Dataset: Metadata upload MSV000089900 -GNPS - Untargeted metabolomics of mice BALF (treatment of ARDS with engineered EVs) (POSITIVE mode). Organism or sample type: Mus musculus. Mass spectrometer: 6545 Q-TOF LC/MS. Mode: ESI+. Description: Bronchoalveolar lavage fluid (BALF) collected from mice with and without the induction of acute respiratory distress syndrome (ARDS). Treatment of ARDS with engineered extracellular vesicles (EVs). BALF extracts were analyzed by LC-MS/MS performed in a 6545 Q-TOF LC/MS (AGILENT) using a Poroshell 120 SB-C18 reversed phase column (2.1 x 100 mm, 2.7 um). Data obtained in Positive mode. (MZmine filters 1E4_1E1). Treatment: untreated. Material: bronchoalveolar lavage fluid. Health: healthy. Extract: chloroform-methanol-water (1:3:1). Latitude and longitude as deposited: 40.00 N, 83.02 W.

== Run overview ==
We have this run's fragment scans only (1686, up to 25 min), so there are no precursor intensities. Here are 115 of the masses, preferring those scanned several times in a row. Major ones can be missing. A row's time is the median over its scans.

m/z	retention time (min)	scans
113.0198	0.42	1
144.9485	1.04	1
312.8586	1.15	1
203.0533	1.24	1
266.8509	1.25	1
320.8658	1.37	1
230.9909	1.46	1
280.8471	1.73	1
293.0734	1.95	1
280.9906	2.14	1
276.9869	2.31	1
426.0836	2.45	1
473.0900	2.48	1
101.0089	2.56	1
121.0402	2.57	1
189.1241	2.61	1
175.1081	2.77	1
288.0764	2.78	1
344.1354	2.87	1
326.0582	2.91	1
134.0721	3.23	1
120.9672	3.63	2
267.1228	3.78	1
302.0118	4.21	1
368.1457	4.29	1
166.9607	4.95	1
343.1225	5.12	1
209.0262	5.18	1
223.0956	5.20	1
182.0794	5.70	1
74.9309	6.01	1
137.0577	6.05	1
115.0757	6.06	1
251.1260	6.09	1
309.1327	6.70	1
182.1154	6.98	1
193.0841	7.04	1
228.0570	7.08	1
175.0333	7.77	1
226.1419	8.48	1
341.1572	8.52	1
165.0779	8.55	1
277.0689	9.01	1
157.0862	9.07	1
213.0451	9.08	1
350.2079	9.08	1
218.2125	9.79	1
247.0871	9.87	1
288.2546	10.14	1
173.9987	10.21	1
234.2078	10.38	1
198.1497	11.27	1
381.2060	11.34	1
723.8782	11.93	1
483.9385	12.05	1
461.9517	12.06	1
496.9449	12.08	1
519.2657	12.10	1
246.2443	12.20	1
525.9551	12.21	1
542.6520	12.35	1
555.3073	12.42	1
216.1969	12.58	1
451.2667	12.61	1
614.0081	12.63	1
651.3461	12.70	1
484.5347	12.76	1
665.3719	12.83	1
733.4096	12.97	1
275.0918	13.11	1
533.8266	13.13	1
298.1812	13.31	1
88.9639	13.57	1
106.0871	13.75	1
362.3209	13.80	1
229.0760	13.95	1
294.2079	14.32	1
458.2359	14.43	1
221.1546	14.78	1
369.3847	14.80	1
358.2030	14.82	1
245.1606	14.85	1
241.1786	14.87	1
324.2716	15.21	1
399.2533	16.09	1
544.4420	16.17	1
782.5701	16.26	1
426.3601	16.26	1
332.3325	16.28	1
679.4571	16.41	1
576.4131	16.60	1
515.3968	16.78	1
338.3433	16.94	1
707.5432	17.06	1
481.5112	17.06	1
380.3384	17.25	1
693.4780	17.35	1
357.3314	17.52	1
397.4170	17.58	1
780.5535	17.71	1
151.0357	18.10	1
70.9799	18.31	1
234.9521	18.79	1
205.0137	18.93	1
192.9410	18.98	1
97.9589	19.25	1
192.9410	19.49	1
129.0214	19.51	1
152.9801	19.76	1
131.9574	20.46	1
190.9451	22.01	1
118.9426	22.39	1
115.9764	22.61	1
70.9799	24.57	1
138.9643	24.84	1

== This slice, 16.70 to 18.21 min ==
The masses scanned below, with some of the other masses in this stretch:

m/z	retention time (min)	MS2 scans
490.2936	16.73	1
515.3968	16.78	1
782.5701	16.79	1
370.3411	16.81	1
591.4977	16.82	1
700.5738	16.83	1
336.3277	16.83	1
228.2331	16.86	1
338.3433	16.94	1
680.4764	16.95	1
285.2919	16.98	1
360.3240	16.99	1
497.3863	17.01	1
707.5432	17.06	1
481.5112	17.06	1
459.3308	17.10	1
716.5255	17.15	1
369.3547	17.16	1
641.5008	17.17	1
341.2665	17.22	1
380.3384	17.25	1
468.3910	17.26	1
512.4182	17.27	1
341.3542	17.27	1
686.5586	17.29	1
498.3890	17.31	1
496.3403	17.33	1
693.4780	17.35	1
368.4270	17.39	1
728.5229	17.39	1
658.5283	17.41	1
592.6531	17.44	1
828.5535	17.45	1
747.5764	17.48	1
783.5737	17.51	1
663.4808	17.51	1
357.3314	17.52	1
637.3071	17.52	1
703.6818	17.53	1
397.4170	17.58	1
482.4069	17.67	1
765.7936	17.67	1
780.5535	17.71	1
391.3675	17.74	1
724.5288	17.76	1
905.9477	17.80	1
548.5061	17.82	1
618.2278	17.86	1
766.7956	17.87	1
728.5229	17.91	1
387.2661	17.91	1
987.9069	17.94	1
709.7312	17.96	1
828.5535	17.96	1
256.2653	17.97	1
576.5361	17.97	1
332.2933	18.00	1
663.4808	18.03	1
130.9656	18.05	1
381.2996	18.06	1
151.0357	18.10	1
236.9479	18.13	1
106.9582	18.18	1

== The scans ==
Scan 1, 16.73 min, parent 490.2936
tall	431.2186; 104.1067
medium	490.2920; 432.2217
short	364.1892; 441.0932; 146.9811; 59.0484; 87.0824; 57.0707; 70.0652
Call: Likely the lipid LPC 14:0 (C22H46NO7P, [M+Na]+). Another ion of the same compound would help confirm this. (p = 0.71).
Assigned peaks: 490.2920 C22H46NNaO7P+ precursor | 431.2186 C19H37NaO7P+ (loss of C3H9N) | 364.1892 C16H31NO6P+ | 146.9811 C2H5NaO4P+ | 104.1067 C5H14NO+ | 59.0484 C3H7O+

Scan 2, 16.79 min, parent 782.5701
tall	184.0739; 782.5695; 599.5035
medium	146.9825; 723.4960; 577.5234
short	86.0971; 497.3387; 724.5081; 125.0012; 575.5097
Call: Composition C42H82NNaO8P+; not identified further. (p = 0.97). Class: Glycerophospholipids.
Assigned peaks: 782.5695 C42H82NNaO8P+ precursor | 723.4960 C39H73NaO8P+ (loss of C3H9N) | 577.5234 C40H67NO+• | 146.9825 C2H5NaO4P+ | 86.0971 C5H12N+

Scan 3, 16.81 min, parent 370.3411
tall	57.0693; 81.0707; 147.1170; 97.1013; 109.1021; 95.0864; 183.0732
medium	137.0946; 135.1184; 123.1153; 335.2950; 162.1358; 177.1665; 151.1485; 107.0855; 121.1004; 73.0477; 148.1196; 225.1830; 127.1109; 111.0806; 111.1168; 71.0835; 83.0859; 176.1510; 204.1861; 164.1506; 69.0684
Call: No confident match or formula.

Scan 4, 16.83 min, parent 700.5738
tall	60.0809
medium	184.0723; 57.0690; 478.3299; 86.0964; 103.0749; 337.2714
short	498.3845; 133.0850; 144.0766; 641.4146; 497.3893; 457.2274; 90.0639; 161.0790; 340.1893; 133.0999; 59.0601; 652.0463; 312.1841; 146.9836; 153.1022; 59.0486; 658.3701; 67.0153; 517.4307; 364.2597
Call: Not annotated.

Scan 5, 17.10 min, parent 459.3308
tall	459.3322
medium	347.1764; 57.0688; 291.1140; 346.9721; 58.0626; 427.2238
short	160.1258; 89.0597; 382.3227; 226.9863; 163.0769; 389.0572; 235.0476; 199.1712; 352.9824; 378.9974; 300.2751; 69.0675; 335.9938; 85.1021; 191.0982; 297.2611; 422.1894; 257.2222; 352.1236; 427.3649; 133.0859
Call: Ion formula probably C23H48NaO7+. Another ion of the same compound would help confirm this.

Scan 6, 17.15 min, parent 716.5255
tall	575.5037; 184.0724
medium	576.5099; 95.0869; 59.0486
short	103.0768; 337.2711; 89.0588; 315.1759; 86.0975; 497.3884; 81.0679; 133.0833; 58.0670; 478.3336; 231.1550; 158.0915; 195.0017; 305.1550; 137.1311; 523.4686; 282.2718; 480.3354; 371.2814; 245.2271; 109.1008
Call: Composition C39H75NO8P+; not identified further. (p = 1.00). Class: Glycerophospholipids.
Assigned peaks: 575.5037 C37H67O4+ (loss of C2H8NO4P) | 315.1759 C23H23O+ | 86.0975 C5H12N+ | 59.0486 C3H7O+

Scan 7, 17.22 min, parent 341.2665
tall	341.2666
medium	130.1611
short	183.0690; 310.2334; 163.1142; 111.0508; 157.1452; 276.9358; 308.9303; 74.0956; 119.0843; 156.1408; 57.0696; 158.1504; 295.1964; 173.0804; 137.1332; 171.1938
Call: Unknown.

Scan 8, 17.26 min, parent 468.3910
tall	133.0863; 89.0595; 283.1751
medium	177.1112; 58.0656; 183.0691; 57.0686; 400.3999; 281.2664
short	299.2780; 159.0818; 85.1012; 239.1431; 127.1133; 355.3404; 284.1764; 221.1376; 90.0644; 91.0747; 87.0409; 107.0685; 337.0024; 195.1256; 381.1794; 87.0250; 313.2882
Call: Likely formula C24H50O7 ([M+NH4]+, ion C24H54NO7+). (p = 0.92). Class: Organooxygen compounds.
Chance of each structure for C24H50O7 [M+NH4]+: Hexaethylene glycol monododecyl ether, CCCCCCCCCCCCOCCOCCOCCOCCOCCOCCO: 0.12 | CCCCCCCCCCC(C)OCCOCCOCCOCCOCCOCCO (in silico): 0.06 | CCCCCCCC(CCCC)OCCOCCOCCOCCOCCOCCO: 0.04 | not listed: 0.78
Assigned peaks: 283.1751 C12H27O7+ (loss of C12H27N) | 91.0747 C4H11O2+ | 85.1012 C6H13+

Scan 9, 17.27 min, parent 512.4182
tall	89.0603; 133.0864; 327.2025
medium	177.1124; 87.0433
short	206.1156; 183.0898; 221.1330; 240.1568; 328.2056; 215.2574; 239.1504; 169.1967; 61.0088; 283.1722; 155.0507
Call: Likely formula C26H54O8 ([M+NH4]+, ion C26H58NO8+). (p = 0.94). Class: Organooxygen compounds.
Assigned peaks: 327.2025 C14H31O8+ (loss of C12H27N) | 239.1504 C10H23O6+ | 177.1124 C8H17O4+ | 133.0864 C6H13O3+ | 89.0603 C4H9O2+ | 87.0433 C4H7O2+

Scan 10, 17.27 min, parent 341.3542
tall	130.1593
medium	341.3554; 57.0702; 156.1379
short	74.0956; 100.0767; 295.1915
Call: Likely formula C21H44N2O ([M+H]+, ion C21H45N2O+). (p = 0.99). Class: Organic carbonic acids and derivatives.
Chance of each structure for C21H44N2O [M+H]+: 1,1-dibutyl-3-dodecylurea, CCCCCCCCCCCCNC(=O)N(CCCC)CCCC: 0.48 | not listed: 0.52
Assigned peaks: 341.3554 C21H45N2O+ precursor | 156.1379 C9H18NO+ (loss of C12H27N) | 130.1593 C8H20N+ | 100.0767 C5H10NO+ | 57.0702 C4H9+

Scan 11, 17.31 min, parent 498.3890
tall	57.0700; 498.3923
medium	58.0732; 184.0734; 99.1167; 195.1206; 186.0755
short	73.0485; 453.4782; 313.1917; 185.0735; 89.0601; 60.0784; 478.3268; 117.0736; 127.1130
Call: Unassigned.

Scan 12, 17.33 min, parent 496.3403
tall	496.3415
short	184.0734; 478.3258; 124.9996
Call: Composition C24H51NO7P+; not identified further. (p = 0.99).
Assigned peaks: 496.3415 C24H51NO7P+ precursor | 184.0734 C5H15NO4P+ | 124.9996 C2H6O4P+

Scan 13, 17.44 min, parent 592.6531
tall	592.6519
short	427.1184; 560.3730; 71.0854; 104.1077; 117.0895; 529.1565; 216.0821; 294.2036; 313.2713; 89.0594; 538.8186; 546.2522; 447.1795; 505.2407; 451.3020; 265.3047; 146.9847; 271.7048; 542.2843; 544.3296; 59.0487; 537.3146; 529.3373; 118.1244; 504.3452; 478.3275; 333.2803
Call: Unknown.

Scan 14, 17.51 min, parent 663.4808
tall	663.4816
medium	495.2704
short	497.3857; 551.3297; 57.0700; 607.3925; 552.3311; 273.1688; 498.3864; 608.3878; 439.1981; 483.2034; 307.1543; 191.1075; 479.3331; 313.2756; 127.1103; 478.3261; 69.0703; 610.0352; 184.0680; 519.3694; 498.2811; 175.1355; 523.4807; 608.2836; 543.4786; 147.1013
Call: Not annotated.

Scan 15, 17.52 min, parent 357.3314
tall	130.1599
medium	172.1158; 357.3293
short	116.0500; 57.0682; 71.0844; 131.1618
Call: Likely formula C21H44N2S ([M+H]+, ion C21H45N2S+). (p = 0.95). Class: Thioureas.
Chance of each structure for C21H44N2S [M+H]+: CCCCCCCCCCCCNC(=S)N(CCCC)CCCC (in silico): 0.22 | not listed: 0.78
Assigned peaks: 357.3293 C21H45N2S+ precursor | 172.1158 C9H18NS+ (loss of C12H27N) | 130.1599 C8H20N+

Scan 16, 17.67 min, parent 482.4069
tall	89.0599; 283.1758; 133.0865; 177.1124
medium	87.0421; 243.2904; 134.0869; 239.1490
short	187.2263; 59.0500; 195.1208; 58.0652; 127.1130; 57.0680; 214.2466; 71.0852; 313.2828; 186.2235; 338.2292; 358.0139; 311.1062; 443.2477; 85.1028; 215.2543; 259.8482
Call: Likely formula C25H52O7 ([M+NH4]+, ion C25H56NO7+). (p = 0.94). Class: Organooxygen compounds.
Chance of each structure for C25H52O7 [M+NH4]+: CCCCCCCCCCCCCOCCOCCOCCOCCOCCOCCO: 0.50 | not listed: 0.50
Assigned peaks: 283.1758 C12H27O7+ (loss of C13H29N) | 239.1490 C10H23O6+ | 71.0852 C5H11+ | 59.0500 C3H7O+

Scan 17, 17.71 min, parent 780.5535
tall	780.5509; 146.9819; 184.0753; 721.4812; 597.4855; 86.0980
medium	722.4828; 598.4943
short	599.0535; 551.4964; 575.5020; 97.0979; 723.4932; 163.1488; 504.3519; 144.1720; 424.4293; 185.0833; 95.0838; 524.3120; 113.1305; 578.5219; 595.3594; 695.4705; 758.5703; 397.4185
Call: Composition C42H80NNaO8P+; not identified further. (p = 0.99). Class: Glycerophospholipids.
Assigned peaks: 780.5509 C42H80NNaO8P+ precursor | 723.4932 C39H73NaO8P+ (loss of C3H7N) | 721.4812 C39H71NaO8P+ (loss of C3H9N) | 524.3120 C26H48NNaO6P+ | 184.0753 C12H10NO+ | 163.1488 C12H19+ | 146.9819 C2H5NaO4P+

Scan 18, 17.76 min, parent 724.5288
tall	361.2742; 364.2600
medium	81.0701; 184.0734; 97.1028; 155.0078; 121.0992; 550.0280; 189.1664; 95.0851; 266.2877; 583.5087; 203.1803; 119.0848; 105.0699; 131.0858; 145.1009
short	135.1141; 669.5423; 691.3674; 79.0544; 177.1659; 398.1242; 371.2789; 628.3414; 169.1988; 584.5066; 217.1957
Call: Composition C41H75NO7P+; not identified further. (p = 1.00). Class: Glycerophospholipids.
Assigned peaks: 584.5066 C38H66NO3+ (loss of C3H9O4P) | 583.5087 C39H67O3+ (loss of C2H8NO4P) | 364.2600 C22H36O4+• | 361.2742 C23H37O3+ | 217.1957 C16H25+ | 203.1803 C15H23+ | 184.0734 C5H15NO4P+ | 145.1009 C11H13+ | 131.0858 C10H11+ | 119.0848 C9H11+ | 105.0699 C8H9+ | 95.0851 C7H11+ | 81.0701 C6H9+ | 79.0544 C6H7+

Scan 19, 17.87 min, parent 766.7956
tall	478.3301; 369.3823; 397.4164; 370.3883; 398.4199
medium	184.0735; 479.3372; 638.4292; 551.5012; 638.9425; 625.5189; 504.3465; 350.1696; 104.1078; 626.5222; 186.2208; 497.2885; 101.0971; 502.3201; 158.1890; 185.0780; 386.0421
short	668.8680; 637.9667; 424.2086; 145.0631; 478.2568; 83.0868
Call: Unassigned.

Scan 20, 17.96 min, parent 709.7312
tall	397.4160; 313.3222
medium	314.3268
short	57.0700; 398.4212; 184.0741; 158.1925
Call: Ranked ion formulas (unconfirmed): C44H93N4O2+ 0.10.

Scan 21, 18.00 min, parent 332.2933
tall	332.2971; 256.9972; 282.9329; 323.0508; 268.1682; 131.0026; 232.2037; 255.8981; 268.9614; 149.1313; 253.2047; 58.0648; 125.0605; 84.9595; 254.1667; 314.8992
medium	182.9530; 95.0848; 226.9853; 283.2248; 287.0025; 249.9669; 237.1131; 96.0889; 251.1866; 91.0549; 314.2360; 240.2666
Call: Not annotated.

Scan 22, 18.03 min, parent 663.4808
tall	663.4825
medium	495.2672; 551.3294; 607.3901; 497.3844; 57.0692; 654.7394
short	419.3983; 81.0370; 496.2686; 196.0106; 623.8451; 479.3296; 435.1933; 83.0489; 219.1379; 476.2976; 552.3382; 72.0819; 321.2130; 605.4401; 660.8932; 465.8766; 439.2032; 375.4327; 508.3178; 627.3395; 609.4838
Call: No annotation.

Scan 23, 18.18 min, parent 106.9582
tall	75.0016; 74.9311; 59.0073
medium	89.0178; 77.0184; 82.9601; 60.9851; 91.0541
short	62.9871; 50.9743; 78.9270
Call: Precursor loses CH4O to 74.9311.

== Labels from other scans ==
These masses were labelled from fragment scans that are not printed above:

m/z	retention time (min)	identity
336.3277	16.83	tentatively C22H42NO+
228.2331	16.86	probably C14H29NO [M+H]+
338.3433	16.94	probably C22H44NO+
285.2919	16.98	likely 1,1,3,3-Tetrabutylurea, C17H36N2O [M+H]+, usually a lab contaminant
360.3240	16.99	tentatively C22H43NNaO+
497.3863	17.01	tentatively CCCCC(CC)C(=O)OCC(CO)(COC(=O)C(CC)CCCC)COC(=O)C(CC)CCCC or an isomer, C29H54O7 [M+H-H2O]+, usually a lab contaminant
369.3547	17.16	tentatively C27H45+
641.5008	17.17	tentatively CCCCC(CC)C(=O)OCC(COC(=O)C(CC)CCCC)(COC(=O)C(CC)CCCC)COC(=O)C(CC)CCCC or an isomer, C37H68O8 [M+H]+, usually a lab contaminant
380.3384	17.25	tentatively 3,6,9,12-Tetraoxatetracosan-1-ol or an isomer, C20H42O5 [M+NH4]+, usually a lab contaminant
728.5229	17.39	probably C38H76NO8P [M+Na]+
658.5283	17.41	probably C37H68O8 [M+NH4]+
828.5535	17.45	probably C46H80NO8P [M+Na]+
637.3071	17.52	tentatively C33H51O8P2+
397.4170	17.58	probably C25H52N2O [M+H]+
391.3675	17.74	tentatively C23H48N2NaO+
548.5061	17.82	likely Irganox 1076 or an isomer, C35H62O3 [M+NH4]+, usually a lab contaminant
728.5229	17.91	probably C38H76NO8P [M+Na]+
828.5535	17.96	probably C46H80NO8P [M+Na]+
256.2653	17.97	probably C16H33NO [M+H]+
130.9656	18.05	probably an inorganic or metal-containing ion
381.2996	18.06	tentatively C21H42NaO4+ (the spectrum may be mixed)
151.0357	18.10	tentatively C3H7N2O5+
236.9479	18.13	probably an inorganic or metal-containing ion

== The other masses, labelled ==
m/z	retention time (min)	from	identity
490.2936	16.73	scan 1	likely LPC 14:0, C22H46NO7P [M+Na]+
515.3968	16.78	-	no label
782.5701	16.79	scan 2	C42H82NNaO8P+
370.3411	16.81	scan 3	no label
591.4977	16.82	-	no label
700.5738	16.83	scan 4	no label
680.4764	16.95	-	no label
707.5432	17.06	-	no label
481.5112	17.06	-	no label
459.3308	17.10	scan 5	tentatively C23H48NaO7+
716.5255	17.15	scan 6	C39H75NO8P+
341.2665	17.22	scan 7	no label
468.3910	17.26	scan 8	probably C24H50O7 [M+NH4]+
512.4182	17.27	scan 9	probably C26H54O8 [M+NH4]+
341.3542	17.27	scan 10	probably C21H44N2O [M+H]+
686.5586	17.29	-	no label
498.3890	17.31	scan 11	no label
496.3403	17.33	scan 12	C24H51NO7P+
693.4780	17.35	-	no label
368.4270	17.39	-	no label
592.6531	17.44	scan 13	no label
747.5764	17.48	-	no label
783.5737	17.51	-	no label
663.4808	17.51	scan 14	no label
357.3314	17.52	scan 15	probably C21H44N2S [M+H]+
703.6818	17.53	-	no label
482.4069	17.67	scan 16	probably C25H52O7 [M+NH4]+
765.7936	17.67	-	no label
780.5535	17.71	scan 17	C42H80NNaO8P+
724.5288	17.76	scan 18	C41H75NO7P+
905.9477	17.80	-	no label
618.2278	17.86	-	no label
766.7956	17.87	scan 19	no label
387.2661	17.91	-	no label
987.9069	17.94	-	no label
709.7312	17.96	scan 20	no label
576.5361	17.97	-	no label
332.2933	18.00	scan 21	no label
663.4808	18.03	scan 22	no label
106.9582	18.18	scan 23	no label